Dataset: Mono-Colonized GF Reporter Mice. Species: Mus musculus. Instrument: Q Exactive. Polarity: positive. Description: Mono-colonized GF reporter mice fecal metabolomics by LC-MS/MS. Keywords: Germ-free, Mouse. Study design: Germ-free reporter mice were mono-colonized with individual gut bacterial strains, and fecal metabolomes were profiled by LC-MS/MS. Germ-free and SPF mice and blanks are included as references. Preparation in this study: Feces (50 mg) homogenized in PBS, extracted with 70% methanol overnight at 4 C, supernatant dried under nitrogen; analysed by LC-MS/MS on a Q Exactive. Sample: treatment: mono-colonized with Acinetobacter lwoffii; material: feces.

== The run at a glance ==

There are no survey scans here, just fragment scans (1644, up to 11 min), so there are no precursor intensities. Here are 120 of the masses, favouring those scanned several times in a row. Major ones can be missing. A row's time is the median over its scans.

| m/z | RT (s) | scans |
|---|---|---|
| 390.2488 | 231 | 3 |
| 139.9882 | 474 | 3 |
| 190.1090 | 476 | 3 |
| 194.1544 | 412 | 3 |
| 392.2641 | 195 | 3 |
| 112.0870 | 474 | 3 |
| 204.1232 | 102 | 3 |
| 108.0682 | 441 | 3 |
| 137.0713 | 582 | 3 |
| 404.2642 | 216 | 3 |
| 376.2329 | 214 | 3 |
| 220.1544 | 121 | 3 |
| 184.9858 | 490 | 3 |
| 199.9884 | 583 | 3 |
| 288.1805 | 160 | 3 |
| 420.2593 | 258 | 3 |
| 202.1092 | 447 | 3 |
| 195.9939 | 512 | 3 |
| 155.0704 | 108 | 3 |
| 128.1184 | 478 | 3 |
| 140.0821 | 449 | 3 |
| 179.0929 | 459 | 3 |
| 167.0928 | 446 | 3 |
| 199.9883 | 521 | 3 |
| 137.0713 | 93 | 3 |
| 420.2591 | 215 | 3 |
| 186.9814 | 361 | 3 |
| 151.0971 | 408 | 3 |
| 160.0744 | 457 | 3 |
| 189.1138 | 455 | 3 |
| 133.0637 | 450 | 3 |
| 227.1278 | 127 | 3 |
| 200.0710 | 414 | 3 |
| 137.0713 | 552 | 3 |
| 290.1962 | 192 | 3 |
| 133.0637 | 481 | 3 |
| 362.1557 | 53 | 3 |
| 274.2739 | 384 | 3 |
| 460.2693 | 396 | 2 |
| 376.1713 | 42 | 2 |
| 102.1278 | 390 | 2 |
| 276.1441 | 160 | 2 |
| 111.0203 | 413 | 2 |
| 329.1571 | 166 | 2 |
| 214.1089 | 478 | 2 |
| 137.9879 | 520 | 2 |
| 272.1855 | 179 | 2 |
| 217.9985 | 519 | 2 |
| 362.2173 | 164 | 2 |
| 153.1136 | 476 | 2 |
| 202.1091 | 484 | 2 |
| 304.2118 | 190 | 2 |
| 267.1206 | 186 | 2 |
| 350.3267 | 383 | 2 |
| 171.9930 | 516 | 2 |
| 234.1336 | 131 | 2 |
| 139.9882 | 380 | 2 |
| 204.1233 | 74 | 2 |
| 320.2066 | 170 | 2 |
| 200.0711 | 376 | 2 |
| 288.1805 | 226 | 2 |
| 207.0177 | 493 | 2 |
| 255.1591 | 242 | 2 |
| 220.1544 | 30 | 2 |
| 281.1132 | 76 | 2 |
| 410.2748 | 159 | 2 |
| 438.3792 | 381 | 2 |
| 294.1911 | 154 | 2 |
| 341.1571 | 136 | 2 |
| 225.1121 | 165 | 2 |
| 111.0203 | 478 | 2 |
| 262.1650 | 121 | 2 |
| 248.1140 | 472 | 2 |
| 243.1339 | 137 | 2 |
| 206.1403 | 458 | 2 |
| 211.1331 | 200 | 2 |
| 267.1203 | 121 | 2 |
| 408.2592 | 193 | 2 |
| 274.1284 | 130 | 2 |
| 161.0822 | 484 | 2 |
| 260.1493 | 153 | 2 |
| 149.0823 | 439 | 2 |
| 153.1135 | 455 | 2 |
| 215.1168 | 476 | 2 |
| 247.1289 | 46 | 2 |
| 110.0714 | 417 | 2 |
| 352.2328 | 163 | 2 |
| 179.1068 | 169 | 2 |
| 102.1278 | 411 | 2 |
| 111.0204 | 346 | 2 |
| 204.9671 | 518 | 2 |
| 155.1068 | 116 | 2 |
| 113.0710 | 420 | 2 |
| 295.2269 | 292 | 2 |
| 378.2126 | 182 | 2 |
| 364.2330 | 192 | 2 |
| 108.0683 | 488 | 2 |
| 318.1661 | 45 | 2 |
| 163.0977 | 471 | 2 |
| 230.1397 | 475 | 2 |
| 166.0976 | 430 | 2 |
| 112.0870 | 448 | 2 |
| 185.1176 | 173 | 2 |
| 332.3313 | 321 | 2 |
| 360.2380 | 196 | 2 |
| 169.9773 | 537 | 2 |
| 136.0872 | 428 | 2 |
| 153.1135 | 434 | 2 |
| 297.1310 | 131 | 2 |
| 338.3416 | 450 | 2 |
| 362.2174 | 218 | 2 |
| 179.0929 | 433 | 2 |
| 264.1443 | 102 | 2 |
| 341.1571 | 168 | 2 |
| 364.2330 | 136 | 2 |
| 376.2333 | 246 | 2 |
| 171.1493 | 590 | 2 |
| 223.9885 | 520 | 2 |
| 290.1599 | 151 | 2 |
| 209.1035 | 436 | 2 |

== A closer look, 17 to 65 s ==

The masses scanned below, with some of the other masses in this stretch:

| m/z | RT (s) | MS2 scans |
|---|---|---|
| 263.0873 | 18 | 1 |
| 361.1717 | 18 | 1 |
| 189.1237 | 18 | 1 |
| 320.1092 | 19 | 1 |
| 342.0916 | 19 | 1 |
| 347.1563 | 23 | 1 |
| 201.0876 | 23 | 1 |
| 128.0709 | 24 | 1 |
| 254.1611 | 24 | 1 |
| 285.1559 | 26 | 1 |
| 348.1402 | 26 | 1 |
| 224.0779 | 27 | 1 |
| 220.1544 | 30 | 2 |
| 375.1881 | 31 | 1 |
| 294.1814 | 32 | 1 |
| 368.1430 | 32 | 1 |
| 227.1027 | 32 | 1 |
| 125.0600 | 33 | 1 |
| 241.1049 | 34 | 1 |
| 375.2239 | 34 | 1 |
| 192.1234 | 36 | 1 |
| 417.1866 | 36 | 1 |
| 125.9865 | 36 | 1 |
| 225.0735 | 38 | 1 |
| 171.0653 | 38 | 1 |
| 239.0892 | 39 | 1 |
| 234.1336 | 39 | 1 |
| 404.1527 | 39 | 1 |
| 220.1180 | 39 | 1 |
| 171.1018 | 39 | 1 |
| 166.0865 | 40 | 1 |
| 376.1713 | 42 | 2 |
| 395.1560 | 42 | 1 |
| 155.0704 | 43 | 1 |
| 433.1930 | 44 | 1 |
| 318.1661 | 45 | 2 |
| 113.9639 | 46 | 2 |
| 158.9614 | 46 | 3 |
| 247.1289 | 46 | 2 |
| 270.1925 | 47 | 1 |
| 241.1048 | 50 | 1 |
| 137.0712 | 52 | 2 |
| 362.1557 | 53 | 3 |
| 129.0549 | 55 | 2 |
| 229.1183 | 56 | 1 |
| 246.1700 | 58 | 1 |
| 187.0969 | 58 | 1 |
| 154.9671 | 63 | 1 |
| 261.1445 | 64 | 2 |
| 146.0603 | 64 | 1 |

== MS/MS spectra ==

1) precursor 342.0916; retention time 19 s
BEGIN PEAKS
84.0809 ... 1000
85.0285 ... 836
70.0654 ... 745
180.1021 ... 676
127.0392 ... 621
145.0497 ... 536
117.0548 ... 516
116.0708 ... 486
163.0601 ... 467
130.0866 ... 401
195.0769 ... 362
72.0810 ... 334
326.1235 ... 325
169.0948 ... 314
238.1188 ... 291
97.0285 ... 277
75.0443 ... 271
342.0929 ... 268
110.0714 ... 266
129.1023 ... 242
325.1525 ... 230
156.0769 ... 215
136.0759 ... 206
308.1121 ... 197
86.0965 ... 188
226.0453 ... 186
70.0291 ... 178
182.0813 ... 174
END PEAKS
Likely formula C11H17N3O8 ([M+Na]+, ion C11H17N3NaO8+). This ion alone may not settle the call.
Assigned peaks: 342.0929 precursor; 195.0769 C9H11N2O3+; 182.0813 C9H12NO3+; 180.1021 C10H14NO2+; 169.0948 C6H14N2NaO2+; 163.0601 C6H11O5+; 156.0769 C6H10N3O2+; 145.0497 C6H9O4+; 136.0759 C8H10NO+; 130.0866 C6H12NO2+; 129.1023 C6H13N2O+; 127.0392 C6H7O3+; 117.0548 C5H9O3+; 116.0708 C5H10NO2+; 110.0714 C5H8N3+; 97.0285 C5H5O2+; 86.0965 C5H12N+; 85.0285 C4H5O2+; 84.0809 C5H10N+; 75.0443 C3H7O2+; 72.0810 C4H10N+; 70.0654 C4H8N+; 70.0291 C3H4NO+

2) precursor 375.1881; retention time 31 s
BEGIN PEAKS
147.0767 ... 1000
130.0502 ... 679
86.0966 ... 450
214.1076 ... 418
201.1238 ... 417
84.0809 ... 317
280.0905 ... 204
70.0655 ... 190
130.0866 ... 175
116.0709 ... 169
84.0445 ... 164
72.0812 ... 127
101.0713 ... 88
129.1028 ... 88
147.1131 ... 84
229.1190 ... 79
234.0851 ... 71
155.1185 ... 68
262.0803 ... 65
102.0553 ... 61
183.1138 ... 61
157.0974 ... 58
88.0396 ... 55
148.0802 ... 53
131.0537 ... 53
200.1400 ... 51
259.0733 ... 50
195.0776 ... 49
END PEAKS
[M+H]+ of C15H26N4O7; a weak lead is Leu-Asp-Gln, CC(C)CC(N)C(=O)NC(CC(=O)O)C(=O)NC(CCC(N)=O)C(=O)O or something close to it.
Assigned peaks: 229.1190 C10H17N2O4+; 214.1076 C10H16NO4+; 201.1238 C9H17N2O3+; 200.1400 C9H18N3O2+; 195.0776 C9H11N2O3+; 183.1138 C9H15N2O2+; 157.0974 C7H13N2O2+; 155.1185 C8H15N2O+; 147.1131 C6H15N2O2+; 147.0767 C5H11N2O3+; 130.0866 C6H12NO2+; 130.0502 C5H8NO3+; 129.1028 C6H13N2O+; 116.0709 C5H10NO2+; 102.0553 C4H8NO2+; 101.0713 C4H9N2O+; 88.0396 C3H6NO2+; 86.0966 C5H12N+; 84.0809 C5H10N+; 84.0445 C4H6NO+; 72.0812 C4H10N+; 70.0655 C4H8N+

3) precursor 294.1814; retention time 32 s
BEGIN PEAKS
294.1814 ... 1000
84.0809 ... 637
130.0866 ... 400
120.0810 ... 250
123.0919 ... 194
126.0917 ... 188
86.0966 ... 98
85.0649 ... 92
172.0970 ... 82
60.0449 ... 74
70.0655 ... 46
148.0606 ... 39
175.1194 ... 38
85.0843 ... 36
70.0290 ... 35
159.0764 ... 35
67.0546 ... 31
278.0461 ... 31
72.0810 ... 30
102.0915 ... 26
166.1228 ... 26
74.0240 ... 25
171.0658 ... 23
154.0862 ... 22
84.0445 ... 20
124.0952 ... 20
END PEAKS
Best ion formula, uncertain: C15H24N3O3+. Class: Carboxylic acids and derivatives.
Possible structures for C15H23N3O3 [M+H]+ (probability): phenylalanyllysine, NCCCCC(NC(=O)C(N)Cc1ccccc1)C(=O)O (41%); none of these (59%)
Assigned peaks: 294.1814 precursor; 172.0970 C8H14NO3+; 166.1228 C10H16NO+; 159.0764 C6H11N2O3+; 130.0866 C6H12NO2+; 126.0917 C7H12NO+; 120.0810 C8H10N+; 102.0915 C5H12NO+; 86.0966 C5H12N+; 85.0649 C5H9O+; 84.0809 C5H10N+; 72.0810 C4H10N+; 70.0655 C4H8N+; 70.0290 C3H4NO+; 67.0546 C5H7+; 60.0449 C2H6NO+

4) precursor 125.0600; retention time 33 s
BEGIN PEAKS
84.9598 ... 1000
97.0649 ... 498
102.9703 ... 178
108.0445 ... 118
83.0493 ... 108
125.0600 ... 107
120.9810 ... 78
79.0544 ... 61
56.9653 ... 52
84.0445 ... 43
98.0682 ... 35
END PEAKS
The ion is C7H9O2+. Much of the strong signal is not assigned to this ion.

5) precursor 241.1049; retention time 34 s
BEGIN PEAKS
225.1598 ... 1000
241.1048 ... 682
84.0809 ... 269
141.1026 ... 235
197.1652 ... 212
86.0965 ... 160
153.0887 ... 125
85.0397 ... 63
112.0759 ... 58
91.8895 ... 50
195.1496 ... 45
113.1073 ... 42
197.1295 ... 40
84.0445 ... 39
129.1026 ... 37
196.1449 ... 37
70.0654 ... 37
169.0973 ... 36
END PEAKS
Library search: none. Formula: undetermined. Fragments with one fitting formula: 112.0759 C6H10NO+, 86.0965 C5H12N+, 85.0397 C3H5N2O+, 84.0809 C5H10N+. Possible markers: 86.0965 (leucine or isoleucine immonium), 84.0809 (lysine or pipecolate immonium).

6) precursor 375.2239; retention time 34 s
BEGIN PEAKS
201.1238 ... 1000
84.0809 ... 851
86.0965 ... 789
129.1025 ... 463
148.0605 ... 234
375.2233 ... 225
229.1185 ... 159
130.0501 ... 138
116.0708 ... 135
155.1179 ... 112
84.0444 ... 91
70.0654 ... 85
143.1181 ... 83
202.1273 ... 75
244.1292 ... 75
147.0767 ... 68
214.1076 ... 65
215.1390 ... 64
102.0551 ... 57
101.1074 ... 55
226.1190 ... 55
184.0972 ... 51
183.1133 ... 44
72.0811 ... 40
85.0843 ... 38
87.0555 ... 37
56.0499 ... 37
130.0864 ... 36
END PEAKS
[M+H]+ of C16H30N4O6; a weak lead is Lys-Ile-Asp, CCC(C)C(NC(=O)C(N)CCCCN)C(=O)NC(CC(=O)O)C(=O)O or something close to it.
Assigned peaks: 375.2233 precursor; 244.1292 C10H18N3O4+; 229.1185 C10H17N2O4+; 226.1190 C10H16N3O3+; 215.1390 C10H19N2O3+; 214.1076 C10H16NO4+; 201.1238 C9H17N2O3+; 184.0972 C9H14NO3+; 183.1133 C9H15N2O2+; 155.1179 C8H15N2O+; 148.0605 C5H10NO4+; 147.0767 C5H11N2O3+; 143.1181 C7H15N2O+; 130.0501 C5H8NO3+; 129.1025 C6H13N2O+; 116.0708 C5H10NO2+; 102.0551 C4H8NO2+; 101.1074 C5H13N2+; 86.0965 C5H12N+; 84.0809 C5H10N+; 84.0444 C4H6NO+; 72.0811 C4H10N+; 70.0654 C4H8N+

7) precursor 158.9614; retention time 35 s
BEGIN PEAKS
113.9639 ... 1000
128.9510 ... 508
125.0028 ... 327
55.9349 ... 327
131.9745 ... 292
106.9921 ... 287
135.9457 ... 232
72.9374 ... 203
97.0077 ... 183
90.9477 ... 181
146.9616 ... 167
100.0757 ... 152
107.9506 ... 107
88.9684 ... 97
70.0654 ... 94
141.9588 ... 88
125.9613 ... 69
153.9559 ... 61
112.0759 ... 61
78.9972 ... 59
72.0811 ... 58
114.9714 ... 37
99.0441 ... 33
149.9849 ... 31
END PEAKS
Likely salt cluster ion.

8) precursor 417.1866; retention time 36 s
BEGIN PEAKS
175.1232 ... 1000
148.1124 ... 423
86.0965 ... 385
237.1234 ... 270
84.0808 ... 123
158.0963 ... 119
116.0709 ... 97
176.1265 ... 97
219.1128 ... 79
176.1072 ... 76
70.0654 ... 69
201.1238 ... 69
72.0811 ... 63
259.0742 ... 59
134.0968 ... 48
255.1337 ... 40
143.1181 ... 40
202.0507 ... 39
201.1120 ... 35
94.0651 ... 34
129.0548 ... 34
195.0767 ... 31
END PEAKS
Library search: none. Candidate ion formulas, none certain: C18H29N2O9+ 0.53. Under C18H29N2O9+: fragments: 255.1337 C12H19N2O4+, 237.1234 C12H17N2O3+, 219.1128 C12H15N2O2+, 201.1238 C9H17N2O3+, 176.1072 C11H14NO+, 175.1232 C11H15N2+, 158.0963 C11H12N+, 148.1124 C10H14N+, 143.1181 C7H15N2O+, 134.0968 C9H12N+, 116.0709 C5H10NO2+, 86.0965 C5H12N+, 84.0808 C5H10N+, 72.0811 C4H10N+, 70.0654 C4H8N+. Precursor loses C6H12O6 to 237.1234.

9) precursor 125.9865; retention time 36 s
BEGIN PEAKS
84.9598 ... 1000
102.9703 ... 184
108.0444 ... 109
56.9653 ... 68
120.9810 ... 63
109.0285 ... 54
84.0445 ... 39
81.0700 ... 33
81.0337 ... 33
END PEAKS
Likely calcium adduct ion: CaC3H4NO2+.

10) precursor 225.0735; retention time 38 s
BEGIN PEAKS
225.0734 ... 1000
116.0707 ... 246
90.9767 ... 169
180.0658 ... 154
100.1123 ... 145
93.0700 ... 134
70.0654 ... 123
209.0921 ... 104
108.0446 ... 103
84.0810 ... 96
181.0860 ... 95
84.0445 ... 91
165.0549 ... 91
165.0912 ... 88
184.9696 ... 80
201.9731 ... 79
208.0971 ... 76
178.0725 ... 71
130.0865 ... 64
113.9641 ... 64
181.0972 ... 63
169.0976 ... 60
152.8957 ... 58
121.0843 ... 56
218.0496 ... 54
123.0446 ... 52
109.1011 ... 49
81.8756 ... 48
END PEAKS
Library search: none. Formula: undetermined. Fragments with one fitting formula: 116.0707 C5H10NO2+, 108.0446 C6H6NO+, 93.0700 C7H9+, 84.0445 C4H6NO+, 70.0654 C4H8N+. Possible markers: 84.0445 (glutamate or glutamine fragment), 70.0654 (proline immonium).

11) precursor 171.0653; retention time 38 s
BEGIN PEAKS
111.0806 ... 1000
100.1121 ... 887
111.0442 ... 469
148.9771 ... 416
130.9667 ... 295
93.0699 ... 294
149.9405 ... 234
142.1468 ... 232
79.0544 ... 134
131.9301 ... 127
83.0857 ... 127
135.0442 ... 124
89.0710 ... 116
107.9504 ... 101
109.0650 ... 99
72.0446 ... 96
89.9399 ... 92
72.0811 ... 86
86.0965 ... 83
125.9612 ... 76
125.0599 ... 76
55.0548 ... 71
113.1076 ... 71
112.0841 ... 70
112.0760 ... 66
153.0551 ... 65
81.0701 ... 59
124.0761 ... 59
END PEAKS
Likely formula C8H10O4 ([M+H]+, ion C8H11O4+). Much of the strong signal is not assigned to this ion.

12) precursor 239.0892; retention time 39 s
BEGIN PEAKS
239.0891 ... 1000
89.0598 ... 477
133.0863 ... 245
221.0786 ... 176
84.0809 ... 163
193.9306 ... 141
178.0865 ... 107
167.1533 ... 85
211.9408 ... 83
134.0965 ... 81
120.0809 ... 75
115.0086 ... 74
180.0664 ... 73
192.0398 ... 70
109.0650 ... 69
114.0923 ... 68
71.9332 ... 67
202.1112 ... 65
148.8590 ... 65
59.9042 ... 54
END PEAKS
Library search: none. Formula: undetermined. Precursor loses H2O to 221.0786. Fragments with one fitting formula: 134.0965 C9H12N+, 133.0863 C6H13O3+, 120.0809 C8H10N+, 109.0650 C7H9O+, 89.0598 C4H9O2+, 84.0809 C5H10N+. Possible markers: 133.0863 (polyethylene glycol unit), 120.0809 (phenylalanine immonium), 89.0598 (polyethylene glycol unit).

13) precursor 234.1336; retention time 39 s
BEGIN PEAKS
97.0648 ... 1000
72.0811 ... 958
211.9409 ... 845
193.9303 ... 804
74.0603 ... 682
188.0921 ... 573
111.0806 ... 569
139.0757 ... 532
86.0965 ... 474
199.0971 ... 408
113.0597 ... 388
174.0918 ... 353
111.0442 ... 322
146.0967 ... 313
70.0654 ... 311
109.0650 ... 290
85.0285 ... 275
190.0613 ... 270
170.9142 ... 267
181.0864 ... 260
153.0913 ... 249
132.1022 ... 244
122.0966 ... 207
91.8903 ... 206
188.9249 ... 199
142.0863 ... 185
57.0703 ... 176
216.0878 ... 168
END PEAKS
Best ion formula, uncertain: C10H20NO5+.
Assigned peaks: 199.0971 C10H15O4+; 188.0921 C8H14NO4+; 181.0864 C10H13O3+; 153.0913 C9H13O2+; 142.0863 C7H12NO2+; 139.0757 C8H11O2+; 132.1022 C6H14NO2+; 122.0966 C8H12N+; 113.0597 C6H9O2+; 111.0806 C7H11O+; 111.0442 C6H7O2+; 109.0650 C7H9O+; 97.0648 C6H9O+; 86.0965 C5H12N+; 85.0285 C4H5O2+; 74.0603 C3H8NO+; 72.0811 C4H10N+; 70.0654 C4H8N+; 57.0703 C4H9+

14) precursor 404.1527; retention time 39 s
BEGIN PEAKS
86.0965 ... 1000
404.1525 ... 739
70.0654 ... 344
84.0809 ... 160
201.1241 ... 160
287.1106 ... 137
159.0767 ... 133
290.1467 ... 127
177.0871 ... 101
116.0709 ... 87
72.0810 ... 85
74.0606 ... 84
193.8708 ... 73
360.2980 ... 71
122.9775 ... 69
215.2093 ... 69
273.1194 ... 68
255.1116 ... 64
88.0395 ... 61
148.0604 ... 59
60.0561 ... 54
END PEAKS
[M+Na]+ of C15H27NO10; a weak lead is CC(C)(COC1OC(CO)C(O)C(O)C1O)C(O)C(=O)NCCC(=O)O or something close to it. This ion alone may not settle the call.
Assigned peaks: 404.1525 precursor; 287.1106 C11H20NaO7+; 273.1194 C9H21O9+; 148.0604 C5H10NO4+; 116.0709 C5H10NO2+; 88.0395 C3H6NO2+; 86.0965 C5H12N+; 84.0809 C5H10N+; 74.0606 C3H8NO+; 72.0810 C4H10N+; 70.0654 C4H8N+

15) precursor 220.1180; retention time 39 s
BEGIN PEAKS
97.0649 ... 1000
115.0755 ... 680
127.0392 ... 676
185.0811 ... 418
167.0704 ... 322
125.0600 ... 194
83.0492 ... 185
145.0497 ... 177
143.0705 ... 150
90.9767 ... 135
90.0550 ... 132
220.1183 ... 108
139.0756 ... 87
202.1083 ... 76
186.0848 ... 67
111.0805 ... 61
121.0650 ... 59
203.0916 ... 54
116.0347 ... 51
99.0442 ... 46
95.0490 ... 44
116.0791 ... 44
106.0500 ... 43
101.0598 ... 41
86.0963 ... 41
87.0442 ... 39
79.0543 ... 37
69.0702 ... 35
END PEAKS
Likely formula C9H14O5 ([M+NH4]+, ion C9H18NO5+).
Assigned peaks: 220.1183 precursor; 203.0916 C9H15O5+; 202.1083 C9H16NO4+; 185.0811 C9H13O4+; 167.0704 C9H11O3+; 145.0497 C6H9O4+; 143.0705 C7H11O3+; 139.0756 C8H11O2+; 127.0392 C6H7O3+; 125.0600 C7H9O2+; 121.0650 C8H9O+; 115.0755 C6H11O2+; 111.0805 C7H11O+; 101.0598 C5H9O2+; 99.0442 C5H7O2+; 97.0649 C6H9O+; 95.0490 C6H7O+; 83.0492 C5H7O+

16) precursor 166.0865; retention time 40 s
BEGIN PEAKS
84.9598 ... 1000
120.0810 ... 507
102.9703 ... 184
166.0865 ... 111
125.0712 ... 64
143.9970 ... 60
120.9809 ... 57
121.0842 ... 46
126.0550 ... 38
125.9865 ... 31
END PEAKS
The ion is C9H12NO2+. Much of the strong signal is not assigned to this ion.

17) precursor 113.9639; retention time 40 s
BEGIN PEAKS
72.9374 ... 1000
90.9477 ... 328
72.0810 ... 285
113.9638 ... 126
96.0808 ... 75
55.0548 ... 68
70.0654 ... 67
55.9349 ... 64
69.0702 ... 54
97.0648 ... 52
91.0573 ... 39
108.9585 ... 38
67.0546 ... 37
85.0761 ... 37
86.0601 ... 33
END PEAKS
Likely iron adduct ion: FeC2H4NO+. This scan alone may not settle the call.

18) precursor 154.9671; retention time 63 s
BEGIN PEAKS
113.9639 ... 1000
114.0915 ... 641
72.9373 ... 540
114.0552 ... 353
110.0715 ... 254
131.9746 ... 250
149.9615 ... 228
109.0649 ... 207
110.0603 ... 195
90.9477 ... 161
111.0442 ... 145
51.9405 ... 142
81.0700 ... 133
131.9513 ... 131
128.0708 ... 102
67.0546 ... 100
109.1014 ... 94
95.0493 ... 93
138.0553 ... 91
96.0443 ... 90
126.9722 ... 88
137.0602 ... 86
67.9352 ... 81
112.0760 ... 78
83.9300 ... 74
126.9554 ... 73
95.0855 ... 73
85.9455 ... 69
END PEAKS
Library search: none. Formula: undetermined.

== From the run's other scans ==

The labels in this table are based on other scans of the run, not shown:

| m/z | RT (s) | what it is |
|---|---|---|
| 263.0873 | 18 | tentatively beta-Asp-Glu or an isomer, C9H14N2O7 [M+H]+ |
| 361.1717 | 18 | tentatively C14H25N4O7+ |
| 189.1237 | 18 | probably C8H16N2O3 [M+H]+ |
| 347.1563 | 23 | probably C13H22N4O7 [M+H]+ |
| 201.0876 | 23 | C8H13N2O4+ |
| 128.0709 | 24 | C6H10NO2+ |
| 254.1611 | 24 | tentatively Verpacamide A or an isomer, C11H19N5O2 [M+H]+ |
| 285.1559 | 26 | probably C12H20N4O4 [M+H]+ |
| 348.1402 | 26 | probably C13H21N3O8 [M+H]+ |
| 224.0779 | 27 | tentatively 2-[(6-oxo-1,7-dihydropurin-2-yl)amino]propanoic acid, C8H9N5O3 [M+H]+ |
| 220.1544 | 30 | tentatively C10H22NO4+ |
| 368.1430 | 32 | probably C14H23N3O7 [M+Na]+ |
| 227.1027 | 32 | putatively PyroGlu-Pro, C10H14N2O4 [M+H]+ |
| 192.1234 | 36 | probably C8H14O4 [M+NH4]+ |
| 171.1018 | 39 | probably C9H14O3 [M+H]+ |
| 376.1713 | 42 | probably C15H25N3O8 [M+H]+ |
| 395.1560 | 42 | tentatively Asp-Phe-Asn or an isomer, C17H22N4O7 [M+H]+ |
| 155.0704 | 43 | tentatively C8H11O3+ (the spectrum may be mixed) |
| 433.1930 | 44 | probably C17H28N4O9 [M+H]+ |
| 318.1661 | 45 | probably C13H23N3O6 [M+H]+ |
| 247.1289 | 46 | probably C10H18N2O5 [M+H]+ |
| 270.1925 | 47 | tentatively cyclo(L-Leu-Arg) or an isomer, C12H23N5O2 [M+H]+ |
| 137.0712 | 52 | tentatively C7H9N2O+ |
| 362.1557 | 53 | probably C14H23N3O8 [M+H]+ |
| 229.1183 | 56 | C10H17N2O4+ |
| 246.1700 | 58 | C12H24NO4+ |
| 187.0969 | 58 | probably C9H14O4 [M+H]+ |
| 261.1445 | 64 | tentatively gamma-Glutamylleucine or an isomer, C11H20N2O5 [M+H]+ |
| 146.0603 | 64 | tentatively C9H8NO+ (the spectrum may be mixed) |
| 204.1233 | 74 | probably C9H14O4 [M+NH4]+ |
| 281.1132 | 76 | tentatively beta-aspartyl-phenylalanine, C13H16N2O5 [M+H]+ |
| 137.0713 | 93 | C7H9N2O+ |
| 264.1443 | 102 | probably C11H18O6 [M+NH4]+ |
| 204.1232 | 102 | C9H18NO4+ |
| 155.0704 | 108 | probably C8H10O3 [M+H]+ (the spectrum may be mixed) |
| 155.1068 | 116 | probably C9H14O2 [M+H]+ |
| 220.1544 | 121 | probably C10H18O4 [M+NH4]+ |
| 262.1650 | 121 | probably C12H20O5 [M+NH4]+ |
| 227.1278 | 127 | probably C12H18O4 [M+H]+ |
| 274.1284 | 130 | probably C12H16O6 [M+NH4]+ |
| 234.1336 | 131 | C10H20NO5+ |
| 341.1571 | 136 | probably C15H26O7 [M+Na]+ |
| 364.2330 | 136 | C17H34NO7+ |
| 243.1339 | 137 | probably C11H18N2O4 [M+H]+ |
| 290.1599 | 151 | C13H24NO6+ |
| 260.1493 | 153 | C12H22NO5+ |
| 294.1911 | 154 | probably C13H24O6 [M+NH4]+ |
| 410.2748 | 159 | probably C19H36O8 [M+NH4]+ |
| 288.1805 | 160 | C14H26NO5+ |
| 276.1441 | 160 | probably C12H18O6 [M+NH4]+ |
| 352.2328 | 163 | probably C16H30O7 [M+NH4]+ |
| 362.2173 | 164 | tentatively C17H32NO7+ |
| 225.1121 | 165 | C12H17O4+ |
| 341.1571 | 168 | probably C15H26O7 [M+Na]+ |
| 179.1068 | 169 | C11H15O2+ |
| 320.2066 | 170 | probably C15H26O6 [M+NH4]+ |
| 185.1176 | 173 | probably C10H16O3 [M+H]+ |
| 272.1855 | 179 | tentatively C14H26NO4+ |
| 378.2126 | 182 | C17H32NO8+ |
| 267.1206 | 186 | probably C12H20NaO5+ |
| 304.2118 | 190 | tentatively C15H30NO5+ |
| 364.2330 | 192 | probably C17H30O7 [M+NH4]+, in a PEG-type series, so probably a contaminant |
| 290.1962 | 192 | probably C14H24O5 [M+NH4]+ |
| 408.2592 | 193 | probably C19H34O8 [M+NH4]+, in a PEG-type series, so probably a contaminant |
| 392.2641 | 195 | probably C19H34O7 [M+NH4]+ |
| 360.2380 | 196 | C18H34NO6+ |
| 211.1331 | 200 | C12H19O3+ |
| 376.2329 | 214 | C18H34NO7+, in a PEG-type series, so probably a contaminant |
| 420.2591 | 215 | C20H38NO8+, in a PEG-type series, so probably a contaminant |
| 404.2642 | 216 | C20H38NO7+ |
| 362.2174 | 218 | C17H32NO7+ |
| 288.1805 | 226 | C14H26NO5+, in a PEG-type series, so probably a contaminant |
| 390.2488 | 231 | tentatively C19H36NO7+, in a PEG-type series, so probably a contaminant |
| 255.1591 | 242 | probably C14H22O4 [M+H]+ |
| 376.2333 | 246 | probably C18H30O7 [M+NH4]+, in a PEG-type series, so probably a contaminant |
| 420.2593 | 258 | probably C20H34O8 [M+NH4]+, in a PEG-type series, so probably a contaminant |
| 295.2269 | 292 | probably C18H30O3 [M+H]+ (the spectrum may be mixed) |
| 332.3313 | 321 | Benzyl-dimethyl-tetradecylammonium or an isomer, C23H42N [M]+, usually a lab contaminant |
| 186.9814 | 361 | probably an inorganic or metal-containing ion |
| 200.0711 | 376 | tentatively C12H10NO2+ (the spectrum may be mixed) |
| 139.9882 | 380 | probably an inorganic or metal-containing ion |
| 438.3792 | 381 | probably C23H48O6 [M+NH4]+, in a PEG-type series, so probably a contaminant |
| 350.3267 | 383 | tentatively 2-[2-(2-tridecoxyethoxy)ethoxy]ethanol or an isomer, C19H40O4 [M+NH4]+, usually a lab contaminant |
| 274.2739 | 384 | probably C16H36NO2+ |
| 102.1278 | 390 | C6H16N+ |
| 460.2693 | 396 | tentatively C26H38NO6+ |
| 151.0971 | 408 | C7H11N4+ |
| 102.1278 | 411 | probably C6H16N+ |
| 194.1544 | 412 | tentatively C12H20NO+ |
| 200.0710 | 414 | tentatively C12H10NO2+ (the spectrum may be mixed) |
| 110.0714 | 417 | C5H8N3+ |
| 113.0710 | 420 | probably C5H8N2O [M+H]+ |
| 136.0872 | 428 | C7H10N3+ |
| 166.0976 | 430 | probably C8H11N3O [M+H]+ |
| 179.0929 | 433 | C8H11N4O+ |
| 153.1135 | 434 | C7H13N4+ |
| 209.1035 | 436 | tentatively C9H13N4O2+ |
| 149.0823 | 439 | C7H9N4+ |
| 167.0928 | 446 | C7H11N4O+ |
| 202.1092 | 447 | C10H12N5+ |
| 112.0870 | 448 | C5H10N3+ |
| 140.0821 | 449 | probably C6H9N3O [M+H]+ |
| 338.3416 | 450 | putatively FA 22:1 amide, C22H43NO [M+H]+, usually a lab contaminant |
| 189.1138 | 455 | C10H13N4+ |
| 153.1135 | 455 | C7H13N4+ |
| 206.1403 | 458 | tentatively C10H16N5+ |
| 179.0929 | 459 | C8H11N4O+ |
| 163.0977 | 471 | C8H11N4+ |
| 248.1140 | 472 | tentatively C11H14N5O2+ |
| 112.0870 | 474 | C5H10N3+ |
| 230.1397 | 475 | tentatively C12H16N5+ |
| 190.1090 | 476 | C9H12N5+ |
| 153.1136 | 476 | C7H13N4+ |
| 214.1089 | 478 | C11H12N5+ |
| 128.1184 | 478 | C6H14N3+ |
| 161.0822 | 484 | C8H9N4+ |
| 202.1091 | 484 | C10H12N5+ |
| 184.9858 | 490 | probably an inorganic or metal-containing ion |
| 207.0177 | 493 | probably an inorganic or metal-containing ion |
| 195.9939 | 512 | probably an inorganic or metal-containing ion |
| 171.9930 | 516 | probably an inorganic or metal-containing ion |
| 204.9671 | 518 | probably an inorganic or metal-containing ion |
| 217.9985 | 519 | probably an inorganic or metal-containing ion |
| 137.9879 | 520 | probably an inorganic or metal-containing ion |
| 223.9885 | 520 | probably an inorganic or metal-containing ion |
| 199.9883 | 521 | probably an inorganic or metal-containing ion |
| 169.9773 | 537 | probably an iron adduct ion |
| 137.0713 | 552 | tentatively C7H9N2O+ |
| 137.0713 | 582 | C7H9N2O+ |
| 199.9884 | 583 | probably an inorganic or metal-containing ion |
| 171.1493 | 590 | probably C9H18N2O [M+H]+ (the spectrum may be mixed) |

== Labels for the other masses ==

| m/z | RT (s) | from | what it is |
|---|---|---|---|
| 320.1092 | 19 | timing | probably [M+H]+ of the molecule that gives 342.0916 (C11H17N3O8) |
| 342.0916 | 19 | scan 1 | probably C11H17N3O8 [M+Na]+ |
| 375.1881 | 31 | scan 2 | tentatively Leu-Asp-Gln or an isomer, C15H26N4O7 [M+H]+ |
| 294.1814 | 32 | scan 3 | tentatively C15H24N3O3+ |
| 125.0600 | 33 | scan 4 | probably C7H9O2+ (the spectrum may be mixed) |
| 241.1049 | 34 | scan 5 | not assigned |
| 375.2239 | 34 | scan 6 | tentatively Lys-Ile-Asp or an isomer, C16H30N4O6 [M+H]+ |
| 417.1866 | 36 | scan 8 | not assigned |
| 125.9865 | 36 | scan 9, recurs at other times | probably a calcium adduct ion (perhaps background, or a peak's tail) |
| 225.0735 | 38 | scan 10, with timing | probably [M+Na]+ of the molecule that gives 220.1180 (C9H14O5) |
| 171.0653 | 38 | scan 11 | probably C8H10O4 [M+H]+ (the spectrum may be mixed) |
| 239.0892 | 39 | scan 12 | not assigned |
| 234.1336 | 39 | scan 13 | tentatively C10H20NO5+ |
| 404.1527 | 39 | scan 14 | tentatively CC(C)(COC1OC(CO)C(O)C(O)C1O)C(O)C(=O)NCCC(=O)O or an isomer, C15H27NO10 [M+Na]+ |
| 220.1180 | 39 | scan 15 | probably C9H14O5 [M+NH4]+ |
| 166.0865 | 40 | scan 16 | probably C9H12NO2+ (the spectrum may be mixed) |
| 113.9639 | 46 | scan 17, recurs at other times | probably an iron adduct ion (perhaps background, or a peak's tail) |
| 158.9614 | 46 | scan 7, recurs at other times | probably a salt cluster ion (perhaps background, or a peak's tail) |
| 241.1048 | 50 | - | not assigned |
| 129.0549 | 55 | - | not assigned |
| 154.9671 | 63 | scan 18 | not assigned |
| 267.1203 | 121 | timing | probably [M+Na]+ of the molecule that gives 262.1650 (C12H20O5) |
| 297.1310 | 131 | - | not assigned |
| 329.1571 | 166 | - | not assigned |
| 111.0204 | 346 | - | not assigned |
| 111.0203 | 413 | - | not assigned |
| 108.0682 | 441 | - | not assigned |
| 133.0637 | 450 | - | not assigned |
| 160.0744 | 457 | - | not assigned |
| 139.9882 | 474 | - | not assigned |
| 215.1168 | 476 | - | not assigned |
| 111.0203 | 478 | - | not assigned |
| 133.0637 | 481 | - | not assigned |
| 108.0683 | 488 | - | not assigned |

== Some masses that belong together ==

- At 19 s, 2 masses probably come from one molecule, C11H17N3O8: 342.0916 [M+Na]+ and 320.1092 [M+H]+.
- At 39 s, 2 masses probably come from one molecule, C9H14O5: 220.1180 [M+NH4]+ and 225.0735 [M+Na]+.
- At 121 s, 2 masses probably come from one molecule, C12H20O5: 262.1650 [M+NH4]+ and 267.1203 [M+Na]+.